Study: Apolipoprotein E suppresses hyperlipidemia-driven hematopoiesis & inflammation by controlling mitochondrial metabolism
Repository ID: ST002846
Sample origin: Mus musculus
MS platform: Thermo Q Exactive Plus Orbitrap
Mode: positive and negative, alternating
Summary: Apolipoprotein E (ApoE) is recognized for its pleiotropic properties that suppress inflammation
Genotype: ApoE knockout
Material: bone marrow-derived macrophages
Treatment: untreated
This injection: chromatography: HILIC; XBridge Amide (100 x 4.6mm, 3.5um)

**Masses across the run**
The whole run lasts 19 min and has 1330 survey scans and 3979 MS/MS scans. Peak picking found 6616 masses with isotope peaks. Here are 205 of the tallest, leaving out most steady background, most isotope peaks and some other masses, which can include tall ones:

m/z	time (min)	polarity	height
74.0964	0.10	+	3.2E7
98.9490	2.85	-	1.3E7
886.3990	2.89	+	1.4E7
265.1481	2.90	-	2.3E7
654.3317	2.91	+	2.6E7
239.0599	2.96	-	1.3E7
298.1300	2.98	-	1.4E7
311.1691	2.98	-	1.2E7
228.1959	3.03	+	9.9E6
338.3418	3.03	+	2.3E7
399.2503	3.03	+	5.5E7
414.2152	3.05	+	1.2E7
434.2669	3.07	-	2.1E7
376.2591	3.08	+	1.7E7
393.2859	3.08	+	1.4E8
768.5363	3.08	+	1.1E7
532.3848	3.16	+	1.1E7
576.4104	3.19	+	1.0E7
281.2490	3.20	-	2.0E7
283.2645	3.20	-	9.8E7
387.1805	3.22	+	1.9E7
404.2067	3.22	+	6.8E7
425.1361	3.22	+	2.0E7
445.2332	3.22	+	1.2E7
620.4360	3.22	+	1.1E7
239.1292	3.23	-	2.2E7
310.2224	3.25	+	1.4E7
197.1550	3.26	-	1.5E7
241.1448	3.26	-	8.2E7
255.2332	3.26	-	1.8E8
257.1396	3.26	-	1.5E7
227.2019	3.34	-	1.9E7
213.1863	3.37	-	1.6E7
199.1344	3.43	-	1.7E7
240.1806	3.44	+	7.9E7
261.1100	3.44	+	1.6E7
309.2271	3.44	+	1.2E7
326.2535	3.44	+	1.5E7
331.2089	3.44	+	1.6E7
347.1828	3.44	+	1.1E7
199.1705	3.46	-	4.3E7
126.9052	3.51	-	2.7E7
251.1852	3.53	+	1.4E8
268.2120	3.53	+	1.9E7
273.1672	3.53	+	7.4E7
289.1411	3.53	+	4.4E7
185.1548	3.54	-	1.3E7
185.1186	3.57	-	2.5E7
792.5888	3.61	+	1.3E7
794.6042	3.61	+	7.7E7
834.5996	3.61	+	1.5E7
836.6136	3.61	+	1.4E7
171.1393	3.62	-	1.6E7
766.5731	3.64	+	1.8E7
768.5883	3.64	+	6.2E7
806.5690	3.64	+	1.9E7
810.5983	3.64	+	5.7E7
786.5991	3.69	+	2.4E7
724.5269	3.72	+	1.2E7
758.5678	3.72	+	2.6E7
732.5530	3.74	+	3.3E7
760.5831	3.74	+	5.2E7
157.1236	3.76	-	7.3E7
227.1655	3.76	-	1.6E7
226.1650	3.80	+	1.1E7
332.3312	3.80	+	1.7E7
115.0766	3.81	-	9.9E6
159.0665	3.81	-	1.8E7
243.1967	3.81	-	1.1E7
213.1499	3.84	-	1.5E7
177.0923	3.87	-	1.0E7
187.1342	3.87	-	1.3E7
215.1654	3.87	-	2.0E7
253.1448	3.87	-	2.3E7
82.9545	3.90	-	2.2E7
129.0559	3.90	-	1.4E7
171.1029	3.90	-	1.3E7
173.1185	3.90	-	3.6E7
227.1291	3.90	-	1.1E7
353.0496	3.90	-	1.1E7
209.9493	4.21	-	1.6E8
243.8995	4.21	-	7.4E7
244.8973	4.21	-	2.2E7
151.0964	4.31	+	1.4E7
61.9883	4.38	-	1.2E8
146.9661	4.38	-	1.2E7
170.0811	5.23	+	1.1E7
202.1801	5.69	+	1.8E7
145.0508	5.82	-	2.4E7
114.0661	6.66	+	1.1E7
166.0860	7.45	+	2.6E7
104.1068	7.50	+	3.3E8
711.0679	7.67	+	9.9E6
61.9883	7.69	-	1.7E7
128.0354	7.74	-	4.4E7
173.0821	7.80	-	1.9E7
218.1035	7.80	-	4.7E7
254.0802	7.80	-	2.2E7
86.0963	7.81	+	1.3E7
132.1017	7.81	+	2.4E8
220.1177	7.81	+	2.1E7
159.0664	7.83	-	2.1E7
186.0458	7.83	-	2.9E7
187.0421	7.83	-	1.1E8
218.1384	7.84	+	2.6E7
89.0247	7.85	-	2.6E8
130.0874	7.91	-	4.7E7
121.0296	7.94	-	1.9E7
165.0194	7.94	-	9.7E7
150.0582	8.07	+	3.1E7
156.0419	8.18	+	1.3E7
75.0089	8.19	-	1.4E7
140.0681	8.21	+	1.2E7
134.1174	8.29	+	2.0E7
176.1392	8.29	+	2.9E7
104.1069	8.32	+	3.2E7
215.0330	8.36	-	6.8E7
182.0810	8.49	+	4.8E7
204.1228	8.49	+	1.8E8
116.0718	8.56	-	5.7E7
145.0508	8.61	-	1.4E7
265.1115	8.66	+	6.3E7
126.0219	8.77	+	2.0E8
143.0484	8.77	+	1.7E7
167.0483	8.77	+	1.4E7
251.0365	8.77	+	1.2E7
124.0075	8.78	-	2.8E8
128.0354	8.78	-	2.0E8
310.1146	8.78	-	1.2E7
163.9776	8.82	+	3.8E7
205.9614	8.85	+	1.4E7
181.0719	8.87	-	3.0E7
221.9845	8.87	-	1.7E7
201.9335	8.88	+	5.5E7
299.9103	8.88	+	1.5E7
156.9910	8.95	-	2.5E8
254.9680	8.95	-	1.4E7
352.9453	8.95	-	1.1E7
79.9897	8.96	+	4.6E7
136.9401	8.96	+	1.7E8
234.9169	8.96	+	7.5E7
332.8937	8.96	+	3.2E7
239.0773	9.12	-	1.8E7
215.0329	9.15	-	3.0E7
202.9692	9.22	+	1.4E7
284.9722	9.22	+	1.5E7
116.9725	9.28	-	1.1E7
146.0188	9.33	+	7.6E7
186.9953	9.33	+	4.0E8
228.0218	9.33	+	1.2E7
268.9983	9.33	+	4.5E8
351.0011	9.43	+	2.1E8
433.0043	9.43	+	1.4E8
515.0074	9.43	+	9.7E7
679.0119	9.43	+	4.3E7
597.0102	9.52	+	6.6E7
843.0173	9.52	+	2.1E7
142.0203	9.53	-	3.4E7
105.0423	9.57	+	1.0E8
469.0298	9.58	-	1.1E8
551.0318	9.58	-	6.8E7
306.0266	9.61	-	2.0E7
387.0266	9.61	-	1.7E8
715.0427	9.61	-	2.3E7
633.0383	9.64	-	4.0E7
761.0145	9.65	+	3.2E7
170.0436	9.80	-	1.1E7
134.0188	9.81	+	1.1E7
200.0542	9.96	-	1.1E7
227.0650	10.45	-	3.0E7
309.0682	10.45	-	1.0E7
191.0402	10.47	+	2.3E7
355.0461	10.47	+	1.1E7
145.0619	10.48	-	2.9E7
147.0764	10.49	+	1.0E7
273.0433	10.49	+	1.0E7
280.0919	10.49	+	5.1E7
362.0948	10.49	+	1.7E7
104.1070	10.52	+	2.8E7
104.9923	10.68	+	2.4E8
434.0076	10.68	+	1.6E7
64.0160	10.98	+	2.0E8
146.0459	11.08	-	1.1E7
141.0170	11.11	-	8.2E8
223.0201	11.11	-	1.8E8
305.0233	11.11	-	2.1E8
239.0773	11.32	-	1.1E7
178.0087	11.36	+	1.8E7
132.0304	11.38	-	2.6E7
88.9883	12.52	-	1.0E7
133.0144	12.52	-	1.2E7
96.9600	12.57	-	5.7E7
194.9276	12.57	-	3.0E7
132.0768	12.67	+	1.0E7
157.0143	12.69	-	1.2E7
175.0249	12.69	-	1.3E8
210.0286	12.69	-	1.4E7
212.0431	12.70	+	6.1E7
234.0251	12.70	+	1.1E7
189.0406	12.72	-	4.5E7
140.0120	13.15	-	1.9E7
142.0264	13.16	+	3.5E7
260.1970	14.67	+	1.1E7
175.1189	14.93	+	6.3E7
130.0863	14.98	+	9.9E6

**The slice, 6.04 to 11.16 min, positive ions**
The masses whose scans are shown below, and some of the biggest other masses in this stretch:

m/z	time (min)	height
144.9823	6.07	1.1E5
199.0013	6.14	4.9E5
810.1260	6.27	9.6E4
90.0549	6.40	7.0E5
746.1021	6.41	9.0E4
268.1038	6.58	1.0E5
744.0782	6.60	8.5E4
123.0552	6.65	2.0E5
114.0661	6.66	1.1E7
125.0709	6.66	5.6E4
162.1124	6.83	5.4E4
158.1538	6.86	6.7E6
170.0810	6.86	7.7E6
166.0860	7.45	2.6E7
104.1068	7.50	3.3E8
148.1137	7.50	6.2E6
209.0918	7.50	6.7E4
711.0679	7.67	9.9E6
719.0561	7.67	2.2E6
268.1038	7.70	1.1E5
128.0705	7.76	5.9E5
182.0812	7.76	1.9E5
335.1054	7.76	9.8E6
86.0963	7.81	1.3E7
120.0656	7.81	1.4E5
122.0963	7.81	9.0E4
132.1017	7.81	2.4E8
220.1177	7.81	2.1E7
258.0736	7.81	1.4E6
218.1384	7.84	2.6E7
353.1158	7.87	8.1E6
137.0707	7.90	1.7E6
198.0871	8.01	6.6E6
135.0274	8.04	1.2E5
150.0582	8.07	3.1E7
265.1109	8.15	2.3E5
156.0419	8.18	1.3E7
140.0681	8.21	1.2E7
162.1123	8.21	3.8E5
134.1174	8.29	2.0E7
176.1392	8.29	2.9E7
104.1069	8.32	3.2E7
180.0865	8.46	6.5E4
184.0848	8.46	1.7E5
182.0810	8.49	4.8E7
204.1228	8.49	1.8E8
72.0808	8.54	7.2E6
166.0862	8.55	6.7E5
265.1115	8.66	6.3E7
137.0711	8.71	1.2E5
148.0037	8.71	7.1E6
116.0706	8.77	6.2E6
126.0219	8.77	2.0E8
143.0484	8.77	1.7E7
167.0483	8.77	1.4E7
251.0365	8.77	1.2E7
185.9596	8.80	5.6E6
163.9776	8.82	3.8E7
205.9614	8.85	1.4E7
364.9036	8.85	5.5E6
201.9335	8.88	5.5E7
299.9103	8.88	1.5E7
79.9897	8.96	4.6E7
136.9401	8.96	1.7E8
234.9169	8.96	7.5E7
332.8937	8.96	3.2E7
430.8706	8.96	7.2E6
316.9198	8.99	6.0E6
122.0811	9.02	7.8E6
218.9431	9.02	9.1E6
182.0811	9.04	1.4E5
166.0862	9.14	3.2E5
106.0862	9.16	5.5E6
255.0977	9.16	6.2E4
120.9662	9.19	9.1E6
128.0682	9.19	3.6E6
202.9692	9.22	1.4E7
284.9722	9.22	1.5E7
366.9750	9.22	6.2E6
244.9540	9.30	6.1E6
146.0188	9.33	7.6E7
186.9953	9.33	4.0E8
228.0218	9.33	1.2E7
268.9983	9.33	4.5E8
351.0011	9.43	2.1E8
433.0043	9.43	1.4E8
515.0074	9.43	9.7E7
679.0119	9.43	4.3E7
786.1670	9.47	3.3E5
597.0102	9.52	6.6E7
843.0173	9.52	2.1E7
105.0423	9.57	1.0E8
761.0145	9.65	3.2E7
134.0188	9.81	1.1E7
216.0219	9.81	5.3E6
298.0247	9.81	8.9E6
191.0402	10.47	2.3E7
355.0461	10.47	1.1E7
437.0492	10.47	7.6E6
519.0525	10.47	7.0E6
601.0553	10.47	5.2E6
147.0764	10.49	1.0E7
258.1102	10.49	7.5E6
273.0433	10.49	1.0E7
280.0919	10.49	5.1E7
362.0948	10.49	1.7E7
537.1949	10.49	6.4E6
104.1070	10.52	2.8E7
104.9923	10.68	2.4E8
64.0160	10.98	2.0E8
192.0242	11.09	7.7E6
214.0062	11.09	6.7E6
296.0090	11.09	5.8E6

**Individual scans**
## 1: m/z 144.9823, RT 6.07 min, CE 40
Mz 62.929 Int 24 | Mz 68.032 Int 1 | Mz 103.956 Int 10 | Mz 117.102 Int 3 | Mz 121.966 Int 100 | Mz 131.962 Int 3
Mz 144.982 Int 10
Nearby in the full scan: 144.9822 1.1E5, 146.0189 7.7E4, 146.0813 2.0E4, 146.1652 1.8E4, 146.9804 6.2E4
Reads as inorganic or metal-containing ion.

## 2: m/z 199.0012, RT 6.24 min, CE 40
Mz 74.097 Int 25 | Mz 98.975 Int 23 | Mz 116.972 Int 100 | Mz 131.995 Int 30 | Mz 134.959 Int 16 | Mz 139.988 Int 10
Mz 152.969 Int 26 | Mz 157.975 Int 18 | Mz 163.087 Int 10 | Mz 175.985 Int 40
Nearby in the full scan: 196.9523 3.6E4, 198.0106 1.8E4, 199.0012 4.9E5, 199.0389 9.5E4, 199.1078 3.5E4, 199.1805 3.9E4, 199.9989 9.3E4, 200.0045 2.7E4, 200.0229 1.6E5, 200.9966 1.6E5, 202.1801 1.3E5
Reads as inorganic or metal-containing ion.

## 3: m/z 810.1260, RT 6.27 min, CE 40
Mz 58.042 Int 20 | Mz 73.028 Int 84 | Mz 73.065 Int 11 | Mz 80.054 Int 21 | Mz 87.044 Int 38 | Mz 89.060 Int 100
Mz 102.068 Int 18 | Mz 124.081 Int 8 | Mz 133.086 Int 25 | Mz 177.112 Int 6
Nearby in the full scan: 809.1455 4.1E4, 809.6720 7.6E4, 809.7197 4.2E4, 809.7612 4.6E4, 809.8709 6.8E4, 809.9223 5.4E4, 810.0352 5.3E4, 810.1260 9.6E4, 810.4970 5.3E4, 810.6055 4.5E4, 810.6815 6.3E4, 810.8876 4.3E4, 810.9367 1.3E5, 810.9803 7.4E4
Small ions: 133.086 C6H13O3+, 89.060 C4H9O2+, 87.044 C4H7O2+, 73.065 C4H9O+, 73.028 C3H5O2+. Commonly read as 133.086 (polyethylene glycol unit), 89.060 (polyethylene glycol unit), though other structures fit. The spectrum may be mixed.

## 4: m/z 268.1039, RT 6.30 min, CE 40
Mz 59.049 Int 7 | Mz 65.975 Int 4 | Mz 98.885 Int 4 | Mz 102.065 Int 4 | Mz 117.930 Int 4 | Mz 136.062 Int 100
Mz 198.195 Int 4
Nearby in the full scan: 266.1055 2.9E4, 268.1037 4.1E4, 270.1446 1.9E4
Ion C10H14N5O4+, likely [M+H]+ of C10H13N5O4; structure open.
Fragment ions:
136.062: C5H6N5+ (C5H8O4 lost)
59.049: C3H7O+
Ranked candidates for C10H13N5O4 [M+H]+:
Adenosine, Nc1ncnc2c1ncn2C1OC(CO)C(O)C1O (0.30)
2-(hydroxymethyl)-5-(2-imino-1H-purin-9-yl)oxolane-3,4-diol, N=c1nc2c(c[nH]1)ncn2C1OC(CO)C(O)C1O (0.07)
2-(6-aminopurin-9-yl)oxane-3,4,5-triol, Nc1ncnc2c1ncn2C1OCC(O)C(O)C1O (0.03)
something else (0.60)

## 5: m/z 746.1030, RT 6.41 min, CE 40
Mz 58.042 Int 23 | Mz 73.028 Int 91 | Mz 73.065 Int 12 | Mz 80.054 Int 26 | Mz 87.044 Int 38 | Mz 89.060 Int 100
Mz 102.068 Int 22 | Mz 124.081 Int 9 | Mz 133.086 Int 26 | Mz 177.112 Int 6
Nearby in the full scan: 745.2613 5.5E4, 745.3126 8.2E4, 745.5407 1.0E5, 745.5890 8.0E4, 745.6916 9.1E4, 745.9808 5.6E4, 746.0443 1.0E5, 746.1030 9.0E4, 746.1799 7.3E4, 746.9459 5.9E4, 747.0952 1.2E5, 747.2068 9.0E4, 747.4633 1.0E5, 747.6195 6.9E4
Small ions: 133.086 C6H13O3+, 89.060 C4H9O2+, 87.044 C4H7O2+, 73.065 C4H9O+, 73.028 C3H5O2+. Commonly read as 133.086 (polyethylene glycol unit), 89.060 (polyethylene glycol unit), though other structures fit. The spectrum may be mixed.

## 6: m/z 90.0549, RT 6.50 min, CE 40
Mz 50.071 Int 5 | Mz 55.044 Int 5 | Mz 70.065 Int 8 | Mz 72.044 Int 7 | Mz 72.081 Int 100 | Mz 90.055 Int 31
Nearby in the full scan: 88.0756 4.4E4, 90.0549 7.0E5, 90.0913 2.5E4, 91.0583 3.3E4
The ion is C3H8NO2+. Much of the strong signal is not assigned to this ion.

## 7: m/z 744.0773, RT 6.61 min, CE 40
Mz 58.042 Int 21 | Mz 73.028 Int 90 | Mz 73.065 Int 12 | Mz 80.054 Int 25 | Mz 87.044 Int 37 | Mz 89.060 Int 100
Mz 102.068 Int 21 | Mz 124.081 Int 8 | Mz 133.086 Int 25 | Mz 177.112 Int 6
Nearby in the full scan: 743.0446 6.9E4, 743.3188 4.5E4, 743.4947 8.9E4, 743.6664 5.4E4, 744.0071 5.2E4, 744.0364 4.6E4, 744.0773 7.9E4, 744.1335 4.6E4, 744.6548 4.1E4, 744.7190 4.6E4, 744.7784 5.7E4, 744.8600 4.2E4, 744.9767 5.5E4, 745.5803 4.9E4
Formula candidates: C29H31BrNO17+ 0.19. Small ions: 133.086 C6H13O3+, 89.060 C4H9O2+, 87.044 C4H7O2+, 73.065 C4H9O+, 73.028 C3H5O2+. Commonly read as 133.086 (polyethylene glycol unit), 89.060 (polyethylene glycol unit), though other structures fit. The spectrum may be mixed.

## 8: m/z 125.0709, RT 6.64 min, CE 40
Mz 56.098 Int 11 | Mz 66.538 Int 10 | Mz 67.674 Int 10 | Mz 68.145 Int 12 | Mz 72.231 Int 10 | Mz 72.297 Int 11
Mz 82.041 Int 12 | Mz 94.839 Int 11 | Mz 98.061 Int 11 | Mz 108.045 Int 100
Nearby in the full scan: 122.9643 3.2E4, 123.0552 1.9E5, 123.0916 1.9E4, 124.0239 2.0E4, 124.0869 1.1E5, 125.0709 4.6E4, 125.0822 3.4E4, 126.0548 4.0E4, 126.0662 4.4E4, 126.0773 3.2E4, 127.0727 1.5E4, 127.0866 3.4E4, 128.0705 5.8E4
Ion C6H9N2O+, likely [M+H]+ of C6H8N2O; structure open. The spectrum may be mixed.
Fragment ions:
108.045: C6H6NO+ (NH3 lost)
98.061: C5H8NO+ (HCN lost)

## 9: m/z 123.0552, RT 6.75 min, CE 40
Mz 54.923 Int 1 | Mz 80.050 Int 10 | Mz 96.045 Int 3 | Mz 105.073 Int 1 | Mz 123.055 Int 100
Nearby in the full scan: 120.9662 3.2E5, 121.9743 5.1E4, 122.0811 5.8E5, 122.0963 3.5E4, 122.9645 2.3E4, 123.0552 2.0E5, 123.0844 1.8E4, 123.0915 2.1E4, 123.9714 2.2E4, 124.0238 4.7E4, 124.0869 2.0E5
[M+H]+ of C6H6N2O; a weak lead is Nicotinamide, NC(=O)c1cccnc1 or something close to it. Class: Pyridines and derivatives.
Fragment ions:
123.055: C6H7N2O+ (precursor)
96.045: C5H6NO+ (HCN lost)
80.050: C5H6N+ (HNCO lost)
Ranked candidates for C6H6N2O [M+H]+:
Nicotinamide, NC(=O)c1cccnc1 (0.45)
Isonicotinamide, NC(=O)c1ccncc1 (0.03)
something else (0.52)

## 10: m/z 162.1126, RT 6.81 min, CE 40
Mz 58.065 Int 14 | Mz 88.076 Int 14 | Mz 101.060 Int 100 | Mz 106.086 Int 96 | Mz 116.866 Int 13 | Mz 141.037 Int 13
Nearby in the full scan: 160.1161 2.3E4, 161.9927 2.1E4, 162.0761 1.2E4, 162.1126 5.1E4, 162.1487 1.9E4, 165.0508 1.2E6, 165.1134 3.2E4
Tentative composition C7H16NO3+. The spectrum may be mixed.
Fragment ions:
106.086: C4H12NO2+ (C3H4O lost)
101.060: C5H9O2+ (C2H7NO lost)
88.076: C4H10NO+ (C3H6O2 lost)
58.065: C3H8N+ (C4H8O3 lost)

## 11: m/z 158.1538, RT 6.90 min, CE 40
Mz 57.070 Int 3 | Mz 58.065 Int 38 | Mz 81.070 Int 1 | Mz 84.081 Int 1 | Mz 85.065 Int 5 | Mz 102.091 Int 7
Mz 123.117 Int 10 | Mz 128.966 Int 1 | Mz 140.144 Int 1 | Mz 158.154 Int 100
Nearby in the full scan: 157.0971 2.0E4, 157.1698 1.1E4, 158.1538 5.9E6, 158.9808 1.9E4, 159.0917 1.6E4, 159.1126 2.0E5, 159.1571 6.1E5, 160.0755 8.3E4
[M+H]+ of C9H19NO, probably 2,2,6,6-Tetramethyl-4-piperidinol, CC1(C)CC(O)CC(C)(C)N1.
Fragment ions:
158.154: C9H20NO+ (precursor)
123.117: C9H15+ (H2O + NH3 lost)
102.091: C5H12NO+ (C4H8 lost)
85.065: C5H9O+ (C4H11N lost)
58.065: C3H8N+ (C6H12O lost)
57.070: C4H9+ (C5H11NO lost)
Ranked candidates for C9H19NO [M+H]+:
2,2,6,6-Tetramethyl-4-piperidinol, CC1(C)CC(O)CC(C)(C)N1 (0.77)
something else (0.23)

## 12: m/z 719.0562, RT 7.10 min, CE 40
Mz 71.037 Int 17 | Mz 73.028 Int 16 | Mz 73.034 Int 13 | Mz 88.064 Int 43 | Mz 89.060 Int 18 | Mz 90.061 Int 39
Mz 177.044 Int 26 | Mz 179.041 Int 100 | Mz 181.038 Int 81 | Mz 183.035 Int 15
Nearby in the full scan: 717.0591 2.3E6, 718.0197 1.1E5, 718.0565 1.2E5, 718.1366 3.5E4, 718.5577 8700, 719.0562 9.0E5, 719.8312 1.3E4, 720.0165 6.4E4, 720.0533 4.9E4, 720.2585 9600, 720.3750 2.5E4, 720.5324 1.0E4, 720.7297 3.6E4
Small ions: 89.060 C4H9O2+, 73.028 C3H5O2+. Commonly read as 89.060 (polyethylene glycol unit), though other structures fit.

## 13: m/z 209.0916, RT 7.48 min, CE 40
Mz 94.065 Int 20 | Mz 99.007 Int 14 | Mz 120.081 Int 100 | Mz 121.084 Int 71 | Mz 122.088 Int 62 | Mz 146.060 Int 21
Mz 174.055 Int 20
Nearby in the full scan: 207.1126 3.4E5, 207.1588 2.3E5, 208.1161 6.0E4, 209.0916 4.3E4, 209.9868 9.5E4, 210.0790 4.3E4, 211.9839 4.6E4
[M+H]+ of C10H12N2O3, probably Kynurenine, Nc1ccccc1C(=O)CC(N)C(=O)O. Class: Organooxygen compounds.
Fragment ions:
174.055: C10H8NO2+ (H2O + NH3 lost)
146.060: C9H8NO+ (CH5NO2 lost)
120.081: C8H10N+ (C2H3NO3 lost)
99.007: C4H3O3+ (C6H10N2 lost)
94.065: C6H8N+ (C4H5NO3 lost)
Ranked candidates for C10H12N2O3 [M+H]+:
Kynurenine, Nc1ccccc1C(=O)CC(N)C(=O)O (0.83)
something else (0.17)

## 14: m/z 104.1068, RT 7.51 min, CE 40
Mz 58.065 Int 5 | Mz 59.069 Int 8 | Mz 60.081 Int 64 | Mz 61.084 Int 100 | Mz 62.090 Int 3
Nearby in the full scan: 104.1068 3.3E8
The ion is C5H14NO+. Much of the strong signal is not assigned to this ion.

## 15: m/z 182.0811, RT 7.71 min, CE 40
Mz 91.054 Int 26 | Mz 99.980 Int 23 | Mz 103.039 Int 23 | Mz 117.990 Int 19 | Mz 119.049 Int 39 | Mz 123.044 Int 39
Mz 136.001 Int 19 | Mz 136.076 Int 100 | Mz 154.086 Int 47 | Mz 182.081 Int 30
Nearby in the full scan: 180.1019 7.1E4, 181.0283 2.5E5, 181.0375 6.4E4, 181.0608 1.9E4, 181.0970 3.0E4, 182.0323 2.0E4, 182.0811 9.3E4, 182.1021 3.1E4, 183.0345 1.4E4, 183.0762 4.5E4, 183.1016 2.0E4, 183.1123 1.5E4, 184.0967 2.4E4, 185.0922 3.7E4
Ion C9H12NO3+, likely [M+H]+ of C9H11NO3; structure open.
Fragment ions:
182.081: C9H12NO3+ (precursor)
154.086: C8H12NO2+ (CO lost)
136.076: C8H10NO+ (CH2O2 lost)
123.044: C7H7O2+ (C2H5NO lost)
119.049: C8H7O+ (CH5NO2 lost)
103.039: C4H7O3+ (C5H5N lost)
91.054: C7H7+ (C2H5NO3 lost)
Ranked candidates for C9H11NO3 [M+H]+:
Tyrosine, NC(Cc1ccc(O)cc1)C(=O)O (0.13)
3-Hydroxyphenylalanine, NC(Cc1cccc(O)c1)C(=O)O (0.08)
o-Tyrosine, NC(Cc1ccccc1O)C(=O)O (0.04)
something else (0.75)

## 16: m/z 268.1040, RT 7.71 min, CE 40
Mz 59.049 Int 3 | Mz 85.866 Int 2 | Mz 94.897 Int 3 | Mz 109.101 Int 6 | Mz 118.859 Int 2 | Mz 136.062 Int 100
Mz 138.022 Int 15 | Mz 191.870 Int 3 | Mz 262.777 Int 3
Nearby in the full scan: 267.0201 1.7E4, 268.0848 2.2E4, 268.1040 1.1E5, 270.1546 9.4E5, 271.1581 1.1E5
Ion C10H14N5O4+, likely [M+H]+ of C10H13N5O4; structure open.
Fragment ions:
136.062: C5H6N5+ (C5H8O4 lost)
Ranked candidates for C10H13N5O4 [M+H]+:
Adenosine, Nc1ncnc2c1ncn2C1OC(CO)C(O)C1O (0.30)
2-(hydroxymethyl)-5-(2-imino-1H-purin-9-yl)oxolane-3,4-diol, N=c1nc2c(c[nH]1)ncn2C1OC(CO)C(O)C1O (0.06)
something else (0.64)

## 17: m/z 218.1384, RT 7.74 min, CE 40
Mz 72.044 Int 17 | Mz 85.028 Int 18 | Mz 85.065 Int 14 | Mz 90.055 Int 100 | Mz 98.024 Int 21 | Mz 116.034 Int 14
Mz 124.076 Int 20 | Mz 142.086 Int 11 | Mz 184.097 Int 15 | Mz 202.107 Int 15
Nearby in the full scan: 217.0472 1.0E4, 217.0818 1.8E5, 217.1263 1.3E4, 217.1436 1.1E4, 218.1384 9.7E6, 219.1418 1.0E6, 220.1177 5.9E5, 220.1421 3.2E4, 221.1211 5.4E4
The ion is C10H20NO4+.
Fragment ions:
202.107: C9H16NO4+ (CH4 lost)
184.097: C9H14NO3+
142.086: C7H12NO2+ (C3H8O2 lost)
124.076: C7H10NO+
116.034: C4H6NO3+ (C6H14O lost)
98.024: C4H4NO2+
90.055: C3H8NO2+ (C7H12O2 lost)
85.065: C5H9O+ (C5H11NO3 lost)
85.028: C4H5O2+ (C6H15NO2 lost)
72.044: C3H6NO+ (C7H14O3 lost)

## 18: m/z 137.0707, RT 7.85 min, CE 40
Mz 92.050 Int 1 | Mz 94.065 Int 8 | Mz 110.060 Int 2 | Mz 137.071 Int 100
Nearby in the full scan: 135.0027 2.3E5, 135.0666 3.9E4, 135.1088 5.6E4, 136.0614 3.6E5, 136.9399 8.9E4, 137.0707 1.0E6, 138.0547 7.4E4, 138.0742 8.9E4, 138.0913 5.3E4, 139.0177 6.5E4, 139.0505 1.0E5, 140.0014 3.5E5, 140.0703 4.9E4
The ion is C7H9N2O+. Class: Pyridines and derivatives.
Fragment ions:
137.071: C7H9N2O+ (precursor)
110.060: C6H8NO+ (HCN lost)
94.065: C6H8N+ (HNCO lost)
92.050: C6H6N+ (CH3NO lost)

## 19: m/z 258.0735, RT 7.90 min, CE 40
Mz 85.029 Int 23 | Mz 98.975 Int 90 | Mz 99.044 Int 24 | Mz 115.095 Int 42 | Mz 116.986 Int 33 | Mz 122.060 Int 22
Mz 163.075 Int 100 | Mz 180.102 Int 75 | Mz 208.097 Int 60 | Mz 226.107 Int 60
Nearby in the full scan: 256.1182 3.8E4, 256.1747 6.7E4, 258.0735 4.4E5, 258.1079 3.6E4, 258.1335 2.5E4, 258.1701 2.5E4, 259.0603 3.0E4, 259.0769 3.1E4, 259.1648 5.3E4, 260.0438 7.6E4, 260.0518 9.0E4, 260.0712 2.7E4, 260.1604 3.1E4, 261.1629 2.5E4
Small ions: 122.060 C7H8NO+, 85.029 C4H5O2+.

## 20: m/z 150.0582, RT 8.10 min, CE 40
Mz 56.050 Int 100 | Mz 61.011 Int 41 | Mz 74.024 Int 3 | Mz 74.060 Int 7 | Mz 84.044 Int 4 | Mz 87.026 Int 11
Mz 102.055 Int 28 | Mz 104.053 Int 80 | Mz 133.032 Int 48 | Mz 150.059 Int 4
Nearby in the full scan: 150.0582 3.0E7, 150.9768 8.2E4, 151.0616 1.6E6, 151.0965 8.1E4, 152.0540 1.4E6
C5H11NO2S, seen as [M+H]+. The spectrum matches Methionine, CSCCC(N)C(=O)O (MSI level 2). Stereochemistry is not determined.
Fragment ions:
150.059: C5H12NO2S+ (precursor)
133.032: C5H9O2S+ (NH3 lost)
104.053: C4H10NS+ (CH2O2 lost)
102.055: C4H8NO2+ (CH4S lost)
87.026: C4H7S+ (CH5NO2 lost)
84.044: C4H6NO+
74.060: C3H8NO+ (C2H4OS lost)
74.024: C2H4NO2+ (C3H8S lost)
61.011: C2H5S+ (C3H7NO2 lost)
56.050: C3H6N+ (C2H6O2S lost)

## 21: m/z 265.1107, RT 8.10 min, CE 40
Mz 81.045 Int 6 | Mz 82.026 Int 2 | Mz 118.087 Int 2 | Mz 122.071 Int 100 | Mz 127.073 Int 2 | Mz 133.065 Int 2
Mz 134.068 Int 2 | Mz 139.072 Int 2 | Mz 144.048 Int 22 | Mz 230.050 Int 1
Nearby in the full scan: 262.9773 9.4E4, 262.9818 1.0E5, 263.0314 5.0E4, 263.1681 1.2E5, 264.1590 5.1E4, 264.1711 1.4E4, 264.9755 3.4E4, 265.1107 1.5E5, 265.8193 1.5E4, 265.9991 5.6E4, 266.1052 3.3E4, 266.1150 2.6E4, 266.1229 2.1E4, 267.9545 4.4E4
The ion is C12H17N4OS+. Class: Diazines.
Fragment ions:
144.048: C6H10NOS+ (C6H7N3 lost)
122.071: C6H8N3+ (C6H9NOS lost)
81.045: C4H5N2+ (C8H12N2OS lost)

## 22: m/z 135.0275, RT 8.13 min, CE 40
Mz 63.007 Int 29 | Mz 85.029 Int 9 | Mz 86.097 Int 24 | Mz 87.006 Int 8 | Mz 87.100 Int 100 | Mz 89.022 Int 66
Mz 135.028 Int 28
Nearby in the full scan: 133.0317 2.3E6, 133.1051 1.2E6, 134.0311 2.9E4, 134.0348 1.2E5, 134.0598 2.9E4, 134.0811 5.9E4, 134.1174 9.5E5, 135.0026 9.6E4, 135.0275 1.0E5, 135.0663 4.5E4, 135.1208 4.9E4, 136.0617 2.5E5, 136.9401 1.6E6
Mass differences fit CH2O2 to 89.022. Small ions: 85.029 C4H5O2+. The spectrum may be mixed.

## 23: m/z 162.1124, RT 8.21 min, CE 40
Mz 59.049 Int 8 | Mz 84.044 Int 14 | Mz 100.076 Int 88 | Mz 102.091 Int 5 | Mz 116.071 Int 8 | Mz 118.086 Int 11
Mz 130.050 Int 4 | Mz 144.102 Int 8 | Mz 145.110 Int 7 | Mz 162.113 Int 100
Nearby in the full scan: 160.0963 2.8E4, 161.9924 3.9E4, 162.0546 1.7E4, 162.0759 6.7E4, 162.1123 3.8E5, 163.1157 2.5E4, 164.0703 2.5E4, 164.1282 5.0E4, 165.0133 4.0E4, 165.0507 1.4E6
The ion is C7H16NO3+.
Fragment ions:
162.113: C7H16NO3+ (precursor)
144.102: C7H14NO2+ (H2O lost)
118.086: C5H12NO2+ (C2H4O lost)
116.071: C5H10NO2+ (C2H6O lost)
102.091: C5H12NO+ (C2H4O2 lost)
100.076: C5H10NO+ (C2H6O2 lost)
84.044: C4H6NO+
59.049: C3H7O+ (C4H9NO2 lost)

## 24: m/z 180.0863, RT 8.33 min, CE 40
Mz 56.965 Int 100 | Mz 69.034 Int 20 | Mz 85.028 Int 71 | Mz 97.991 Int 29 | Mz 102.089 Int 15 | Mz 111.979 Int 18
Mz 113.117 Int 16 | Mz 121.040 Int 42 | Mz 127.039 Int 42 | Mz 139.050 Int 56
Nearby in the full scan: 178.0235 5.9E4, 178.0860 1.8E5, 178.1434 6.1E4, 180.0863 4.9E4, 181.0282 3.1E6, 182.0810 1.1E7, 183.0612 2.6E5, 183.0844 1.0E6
Tentative composition C6H14NO5+. Much of the strong signal is not assigned to this ion.

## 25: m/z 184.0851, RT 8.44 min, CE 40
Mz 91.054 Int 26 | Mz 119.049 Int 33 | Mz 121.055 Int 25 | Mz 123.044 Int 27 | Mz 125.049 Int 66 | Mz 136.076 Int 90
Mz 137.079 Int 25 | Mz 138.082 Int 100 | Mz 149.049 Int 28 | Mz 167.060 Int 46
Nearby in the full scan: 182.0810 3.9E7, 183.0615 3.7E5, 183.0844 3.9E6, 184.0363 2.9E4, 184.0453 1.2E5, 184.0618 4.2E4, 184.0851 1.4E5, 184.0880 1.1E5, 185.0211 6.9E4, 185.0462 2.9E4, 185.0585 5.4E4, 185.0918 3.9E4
Small ions: 136.076 C8H10NO+, 123.044 C7H7O2+, 91.054 C7H7+. Commonly read as 136.076 (tyrosine immonium), 91.054 (benzyl or tropylium), though other structures fit. The spectrum may be mixed.

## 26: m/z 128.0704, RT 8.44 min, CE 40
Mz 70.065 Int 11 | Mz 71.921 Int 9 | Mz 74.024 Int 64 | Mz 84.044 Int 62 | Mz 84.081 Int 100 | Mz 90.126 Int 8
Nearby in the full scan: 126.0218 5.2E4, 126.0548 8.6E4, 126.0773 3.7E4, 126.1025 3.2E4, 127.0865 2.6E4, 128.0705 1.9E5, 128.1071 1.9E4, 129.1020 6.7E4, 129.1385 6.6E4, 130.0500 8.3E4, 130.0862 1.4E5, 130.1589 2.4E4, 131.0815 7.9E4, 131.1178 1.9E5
Tentative composition C6H10NO2+.
Fragment ions:
84.081: C5H10N+ (CO2 lost)
84.044: C4H6NO+ (C2H4O lost)
74.024: C2H4NO2+ (C4H6 lost)
70.065: C4H8N+ (C2H2O2 lost)

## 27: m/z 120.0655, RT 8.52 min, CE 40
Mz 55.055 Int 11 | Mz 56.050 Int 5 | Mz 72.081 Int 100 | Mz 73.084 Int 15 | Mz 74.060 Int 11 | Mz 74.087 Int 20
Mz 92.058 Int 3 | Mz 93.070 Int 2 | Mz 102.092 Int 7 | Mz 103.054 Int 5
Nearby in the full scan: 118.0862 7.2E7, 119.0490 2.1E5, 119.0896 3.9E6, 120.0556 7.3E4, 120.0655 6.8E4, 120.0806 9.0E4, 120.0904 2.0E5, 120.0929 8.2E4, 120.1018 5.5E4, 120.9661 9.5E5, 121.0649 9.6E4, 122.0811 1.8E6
Ion C4H10NO3+, likely [M+H]+ of C4H9NO3; structure open. The spectrum may be mixed.

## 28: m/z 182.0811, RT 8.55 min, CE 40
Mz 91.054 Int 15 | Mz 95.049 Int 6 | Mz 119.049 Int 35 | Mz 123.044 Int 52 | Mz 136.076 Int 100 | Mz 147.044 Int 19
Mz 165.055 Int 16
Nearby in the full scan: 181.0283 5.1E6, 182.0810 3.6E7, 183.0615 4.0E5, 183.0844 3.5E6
C9H11NO3, seen as [M+H]+. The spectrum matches Tyrosine, NC(Cc1ccc(O)cc1)C(=O)O (MSI level 2).
Fragment ions:
165.055: C9H9O3+ (NH3 lost)
147.044: C9H7O2+ (H2O + NH3 lost)
136.076: C8H10NO+ (CH2O2 lost)
123.044: C7H7O2+ (C2H5NO lost)
119.049: C8H7O+ (CH5NO2 lost)
95.049: C6H7O+ (C3H5NO2 lost)
91.054: C7H7+ (C2H5NO3 lost)

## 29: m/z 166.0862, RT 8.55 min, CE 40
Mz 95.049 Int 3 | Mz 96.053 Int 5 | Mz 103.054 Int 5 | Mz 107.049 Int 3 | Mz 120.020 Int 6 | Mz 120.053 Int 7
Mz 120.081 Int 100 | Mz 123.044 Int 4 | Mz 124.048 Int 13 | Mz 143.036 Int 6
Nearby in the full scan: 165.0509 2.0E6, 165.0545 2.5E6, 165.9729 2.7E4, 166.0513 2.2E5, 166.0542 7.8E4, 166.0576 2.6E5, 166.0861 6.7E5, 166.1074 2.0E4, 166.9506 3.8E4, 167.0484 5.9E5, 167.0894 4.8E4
Ion C9H12NO2+, likely [M+H]+ of C9H11NO2; structure open.
Fragment ions:
120.081: C8H10N+ (CH2O2 lost)
103.054: C8H7+ (CH5NO2 lost)

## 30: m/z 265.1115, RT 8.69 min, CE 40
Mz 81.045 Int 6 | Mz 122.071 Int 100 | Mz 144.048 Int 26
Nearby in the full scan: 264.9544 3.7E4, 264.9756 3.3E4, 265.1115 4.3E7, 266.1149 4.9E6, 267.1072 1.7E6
The ion is C12H17N4OS+. Class: Diazines.
Fragment ions:
144.048: C6H10NOS+ (C6H7N3 lost)
122.071: C6H8N3+ (C6H9NOS lost)
81.045: C4H5N2+ (C8H12N2OS lost)

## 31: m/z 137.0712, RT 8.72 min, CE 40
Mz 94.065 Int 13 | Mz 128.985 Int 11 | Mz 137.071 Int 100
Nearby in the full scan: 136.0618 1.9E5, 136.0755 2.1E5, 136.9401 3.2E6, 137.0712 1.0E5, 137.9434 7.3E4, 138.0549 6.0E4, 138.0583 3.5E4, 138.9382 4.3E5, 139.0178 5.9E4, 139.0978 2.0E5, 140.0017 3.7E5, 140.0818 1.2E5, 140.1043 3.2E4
Tentative composition C7H9N2O+. A better scan would help confirm this. The spectrum may be mixed.
Fragment ions:
137.071: C7H9N2O+ (precursor)
94.065: C6H8N+ (HNCO lost)

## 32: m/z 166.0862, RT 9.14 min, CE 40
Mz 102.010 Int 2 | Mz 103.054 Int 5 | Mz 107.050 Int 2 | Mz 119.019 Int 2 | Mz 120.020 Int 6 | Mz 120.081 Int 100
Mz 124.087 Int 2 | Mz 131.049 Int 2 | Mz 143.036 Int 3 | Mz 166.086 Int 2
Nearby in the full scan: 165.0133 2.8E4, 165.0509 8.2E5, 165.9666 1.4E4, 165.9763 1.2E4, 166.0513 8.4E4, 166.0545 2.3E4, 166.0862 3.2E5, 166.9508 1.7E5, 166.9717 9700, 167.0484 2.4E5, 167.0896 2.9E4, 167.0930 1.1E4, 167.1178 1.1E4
Putatively Phenylalanine (C9H11NO2, [M+H]+): NC(Cc1ccccc1)C(=O)O. Belongs to Carboxylic acids and derivatives.
Fragment ions:
166.086: C9H12NO2+ (precursor)
131.049: C9H7O+ (H2O + NH3 lost)
120.081: C8H10N+ (CH2O2 lost)
107.050: C7H7O+ (C2H5NO lost)
103.054: C8H7+ (CH5NO2 lost)

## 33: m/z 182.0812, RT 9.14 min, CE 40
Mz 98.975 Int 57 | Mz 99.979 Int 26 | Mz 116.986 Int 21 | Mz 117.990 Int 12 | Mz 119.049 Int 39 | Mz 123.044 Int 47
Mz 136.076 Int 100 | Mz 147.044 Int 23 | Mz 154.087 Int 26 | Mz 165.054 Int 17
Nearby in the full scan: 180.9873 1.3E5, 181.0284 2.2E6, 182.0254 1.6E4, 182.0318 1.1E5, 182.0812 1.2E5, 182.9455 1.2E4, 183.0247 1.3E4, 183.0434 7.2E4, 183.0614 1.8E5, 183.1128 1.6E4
[M+H]+ of C9H11NO3; best candidate, uncertain: Tyrosine, NC(Cc1ccc(O)cc1)C(=O)O. Class: Carboxylic acids and derivatives. The spectrum may be mixed.
Fragment ions:
165.054: C9H9O3+ (NH3 lost)
154.087: C8H12NO2+ (CO lost)
147.044: C9H7O2+ (H2O + NH3 lost)
136.076: C8H10NO+ (CH2O2 lost)
123.044: C7H7O2+ (C2H5NO lost)
119.049: C8H7O+ (CH5NO2 lost)
Ranked candidates for C9H11NO3 [M+H]+:
Tyrosine, NC(Cc1ccc(O)cc1)C(=O)O (0.57)
something else (0.43)

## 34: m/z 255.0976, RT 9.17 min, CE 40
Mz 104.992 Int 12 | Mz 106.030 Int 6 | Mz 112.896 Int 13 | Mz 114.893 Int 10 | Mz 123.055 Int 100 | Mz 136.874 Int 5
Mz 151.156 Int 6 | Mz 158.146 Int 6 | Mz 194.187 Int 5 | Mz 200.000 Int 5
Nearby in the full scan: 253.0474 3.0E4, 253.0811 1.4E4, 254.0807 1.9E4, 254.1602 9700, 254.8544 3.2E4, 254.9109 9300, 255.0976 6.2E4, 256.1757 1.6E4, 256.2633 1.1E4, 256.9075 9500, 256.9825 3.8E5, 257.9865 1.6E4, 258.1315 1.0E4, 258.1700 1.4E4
Mass differences fit C5H8O4 to 123.055. Small ions: 123.055 C6H7N2O+.

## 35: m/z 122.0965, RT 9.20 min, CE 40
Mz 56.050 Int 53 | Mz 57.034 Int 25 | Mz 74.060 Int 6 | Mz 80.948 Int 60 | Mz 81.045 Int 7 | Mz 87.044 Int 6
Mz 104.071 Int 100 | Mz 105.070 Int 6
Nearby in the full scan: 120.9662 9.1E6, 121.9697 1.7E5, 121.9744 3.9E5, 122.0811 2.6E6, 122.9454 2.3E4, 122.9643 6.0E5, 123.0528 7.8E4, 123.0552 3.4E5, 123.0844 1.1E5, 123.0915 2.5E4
The ion is C8H12N+. Much of the strong signal is not assigned to this ion. The spectrum may be mixed.

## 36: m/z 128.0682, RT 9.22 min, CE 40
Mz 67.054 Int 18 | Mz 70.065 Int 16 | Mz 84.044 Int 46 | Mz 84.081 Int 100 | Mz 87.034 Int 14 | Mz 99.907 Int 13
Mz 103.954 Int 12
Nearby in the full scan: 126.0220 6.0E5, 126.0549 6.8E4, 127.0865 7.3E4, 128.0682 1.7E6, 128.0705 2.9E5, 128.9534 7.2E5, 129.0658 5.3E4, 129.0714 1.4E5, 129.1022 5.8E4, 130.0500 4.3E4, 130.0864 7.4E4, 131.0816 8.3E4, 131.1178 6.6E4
Small ions: 84.044 C4H6NO+. Commonly read as 84.044 (glutamate or glutamine fragment), though other structures fit.

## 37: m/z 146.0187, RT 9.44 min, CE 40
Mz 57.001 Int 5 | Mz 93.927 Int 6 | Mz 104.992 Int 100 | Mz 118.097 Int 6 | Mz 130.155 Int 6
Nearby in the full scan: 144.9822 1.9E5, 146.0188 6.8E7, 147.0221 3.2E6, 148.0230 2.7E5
Formula only (level 4): ion C4H5FN3S+; adduct uncertain.
Fragment ions:
104.992: C2H2FN2S+ (C2H3N lost)

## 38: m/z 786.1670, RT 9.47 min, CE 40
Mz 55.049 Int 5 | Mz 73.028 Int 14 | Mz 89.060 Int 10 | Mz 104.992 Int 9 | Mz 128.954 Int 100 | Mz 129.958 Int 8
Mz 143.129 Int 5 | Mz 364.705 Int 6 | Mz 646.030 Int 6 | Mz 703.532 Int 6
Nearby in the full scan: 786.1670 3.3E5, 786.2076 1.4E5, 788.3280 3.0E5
Small ions: 143.129 C6H15N4+, 89.060 C4H9O2+, 73.028 C3H5O2+.

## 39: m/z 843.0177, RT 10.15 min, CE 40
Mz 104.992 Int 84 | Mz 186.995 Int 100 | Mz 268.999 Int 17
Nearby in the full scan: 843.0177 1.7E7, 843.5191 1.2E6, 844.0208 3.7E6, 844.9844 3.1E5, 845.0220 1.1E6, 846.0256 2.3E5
Likely salt cluster ion: C20H30O20Na11+.

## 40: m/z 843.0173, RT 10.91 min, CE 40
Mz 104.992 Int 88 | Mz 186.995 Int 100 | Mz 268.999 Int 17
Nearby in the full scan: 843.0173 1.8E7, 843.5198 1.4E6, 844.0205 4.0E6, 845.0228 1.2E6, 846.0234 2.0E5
Likely salt cluster ion: C20H30O20Na11+.

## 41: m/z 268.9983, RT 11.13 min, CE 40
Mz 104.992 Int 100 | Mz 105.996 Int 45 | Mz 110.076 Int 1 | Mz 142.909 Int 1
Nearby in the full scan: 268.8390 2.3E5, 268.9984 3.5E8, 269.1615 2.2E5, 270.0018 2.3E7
Likely salt cluster ion: C6H9O6Na4+. A better scan would help confirm this.

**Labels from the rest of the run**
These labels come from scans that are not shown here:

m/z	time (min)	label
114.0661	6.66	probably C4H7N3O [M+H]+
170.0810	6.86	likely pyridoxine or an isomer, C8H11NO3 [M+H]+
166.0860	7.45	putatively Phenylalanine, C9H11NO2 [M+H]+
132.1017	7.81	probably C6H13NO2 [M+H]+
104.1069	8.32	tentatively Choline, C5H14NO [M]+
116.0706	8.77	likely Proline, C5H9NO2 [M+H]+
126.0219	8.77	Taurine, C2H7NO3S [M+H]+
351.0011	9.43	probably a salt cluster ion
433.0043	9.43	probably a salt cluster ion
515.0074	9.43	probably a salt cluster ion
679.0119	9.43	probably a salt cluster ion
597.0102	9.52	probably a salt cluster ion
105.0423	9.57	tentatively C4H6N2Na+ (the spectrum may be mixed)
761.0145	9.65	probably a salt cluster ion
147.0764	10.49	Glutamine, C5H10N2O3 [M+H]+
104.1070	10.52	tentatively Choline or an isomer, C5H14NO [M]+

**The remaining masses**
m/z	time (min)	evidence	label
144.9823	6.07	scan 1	probably an inorganic or metal-containing ion
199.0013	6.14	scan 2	probably an inorganic or metal-containing ion
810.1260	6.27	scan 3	not assigned
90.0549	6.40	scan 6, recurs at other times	probably C3H8NO2+ (the spectrum may be mixed) (perhaps background, or a peak's tail)
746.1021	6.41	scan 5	not assigned
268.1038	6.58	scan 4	probably C10H13N5O4 [M+H]+
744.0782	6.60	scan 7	not assigned
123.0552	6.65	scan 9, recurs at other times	tentatively Nicotinamide or an isomer, C6H6N2O [M+H]+ (perhaps background, or a peak's tail)
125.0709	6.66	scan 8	probably C6H8N2O [M+H]+ (the spectrum may be mixed)
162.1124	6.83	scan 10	tentatively C7H16NO3+ (the spectrum may be mixed)
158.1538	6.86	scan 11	likely 2,2,6,6-Tetramethyl-4-piperidinol, C9H19NO [M+H]+, usually a lab contaminant
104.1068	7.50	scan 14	probably C5H14NO+ (the spectrum may be mixed)
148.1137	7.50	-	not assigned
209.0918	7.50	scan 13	likely Kynurenine, C10H12N2O3 [M+H]+
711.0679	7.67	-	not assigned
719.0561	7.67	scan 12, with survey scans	probably an isotope peak of 717.0590
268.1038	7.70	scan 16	probably C10H13N5O4 [M+H]+
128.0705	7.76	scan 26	tentatively C6H10NO2+
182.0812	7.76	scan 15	probably C9H11NO3 [M+H]+
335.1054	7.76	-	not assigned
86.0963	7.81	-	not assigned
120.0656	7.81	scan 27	probably C4H9NO3 [M+H]+ (the spectrum may be mixed)
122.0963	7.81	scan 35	probably C8H12N+ (the spectrum may be mixed)
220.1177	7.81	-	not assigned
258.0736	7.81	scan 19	not assigned
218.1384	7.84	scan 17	C10H20NO4+
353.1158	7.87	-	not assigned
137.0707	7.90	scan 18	C7H9N2O+
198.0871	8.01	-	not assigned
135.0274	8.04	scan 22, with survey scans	probably an isotope peak of 133.0316
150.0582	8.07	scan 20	putatively Methionine, C5H11NO2S [M+H]+
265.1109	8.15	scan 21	C12H17N4OS+
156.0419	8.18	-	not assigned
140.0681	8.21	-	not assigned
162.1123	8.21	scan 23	C7H16NO3+
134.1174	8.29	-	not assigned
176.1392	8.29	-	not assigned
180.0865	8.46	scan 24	tentatively C6H14NO5+ (the spectrum may be mixed)
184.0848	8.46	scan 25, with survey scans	probably an isotope peak of 182.0810
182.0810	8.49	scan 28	putatively Tyrosine, C9H11NO3 [M+H]+
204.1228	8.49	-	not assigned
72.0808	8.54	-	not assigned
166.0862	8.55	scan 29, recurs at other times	probably C9H11NO2 [M+H]+ (perhaps background, or a peak's tail)
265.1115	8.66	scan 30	C12H17N4OS+
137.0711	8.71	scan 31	tentatively C7H9N2O+ (the spectrum may be mixed)
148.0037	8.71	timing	probably [M+Na]+ of the molecule that gives 126.0219 (Taurine)
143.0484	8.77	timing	probably [M+NH4]+ of the molecule that gives 126.0219 (Taurine)
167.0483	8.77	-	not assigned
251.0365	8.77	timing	probably [2M+H]+ of the molecule that gives 126.0219 (Taurine)
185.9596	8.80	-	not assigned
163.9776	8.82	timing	probably [M+K]+ of the molecule that gives 126.0219 (Taurine)
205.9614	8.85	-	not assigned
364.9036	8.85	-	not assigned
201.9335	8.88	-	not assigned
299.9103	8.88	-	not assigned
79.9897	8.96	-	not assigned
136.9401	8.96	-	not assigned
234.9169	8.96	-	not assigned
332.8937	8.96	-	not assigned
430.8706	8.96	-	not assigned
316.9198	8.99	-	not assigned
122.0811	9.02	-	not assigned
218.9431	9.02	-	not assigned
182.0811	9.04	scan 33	tentatively Tyrosine, C9H11NO3 [M+H]+ (the spectrum may be mixed)
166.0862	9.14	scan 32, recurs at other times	putatively Phenylalanine, C9H11NO2 [M+H]+ (perhaps background, or a peak's tail)
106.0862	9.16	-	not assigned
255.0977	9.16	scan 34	not assigned
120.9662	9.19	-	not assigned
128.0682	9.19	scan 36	not assigned
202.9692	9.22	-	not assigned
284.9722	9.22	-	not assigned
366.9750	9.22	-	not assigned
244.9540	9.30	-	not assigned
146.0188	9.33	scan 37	C4H5FN3S+
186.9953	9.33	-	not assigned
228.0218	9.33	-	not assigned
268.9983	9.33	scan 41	probably a salt cluster ion
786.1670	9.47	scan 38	not assigned
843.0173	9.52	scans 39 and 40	probably a salt cluster ion
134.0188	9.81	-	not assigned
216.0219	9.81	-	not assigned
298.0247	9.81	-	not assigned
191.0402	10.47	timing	probably [M+2Na-H]+ of the molecule that gives 147.0764 (Glutamine)
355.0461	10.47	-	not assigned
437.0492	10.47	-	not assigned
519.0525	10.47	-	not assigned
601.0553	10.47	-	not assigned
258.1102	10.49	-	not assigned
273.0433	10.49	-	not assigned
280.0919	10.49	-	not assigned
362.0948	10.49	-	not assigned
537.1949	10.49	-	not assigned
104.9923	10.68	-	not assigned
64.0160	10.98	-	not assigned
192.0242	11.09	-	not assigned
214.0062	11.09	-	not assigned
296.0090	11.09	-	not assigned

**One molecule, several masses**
- At 8.77 min, 5 masses probably come from one molecule, Taurine (C2H7NO3S): 126.0219 [M+H]+, 148.0037 [M+Na]+, 143.0484 [M+NH4]+, 163.9776 [M+K]+ and 251.0365 [2M+H]+.
- At 10.49 min, 2 masses probably come from one molecule, Glutamine (C5H10N2O3): 147.0764 [M+H]+ and 191.0402 [M+2Na-H]+.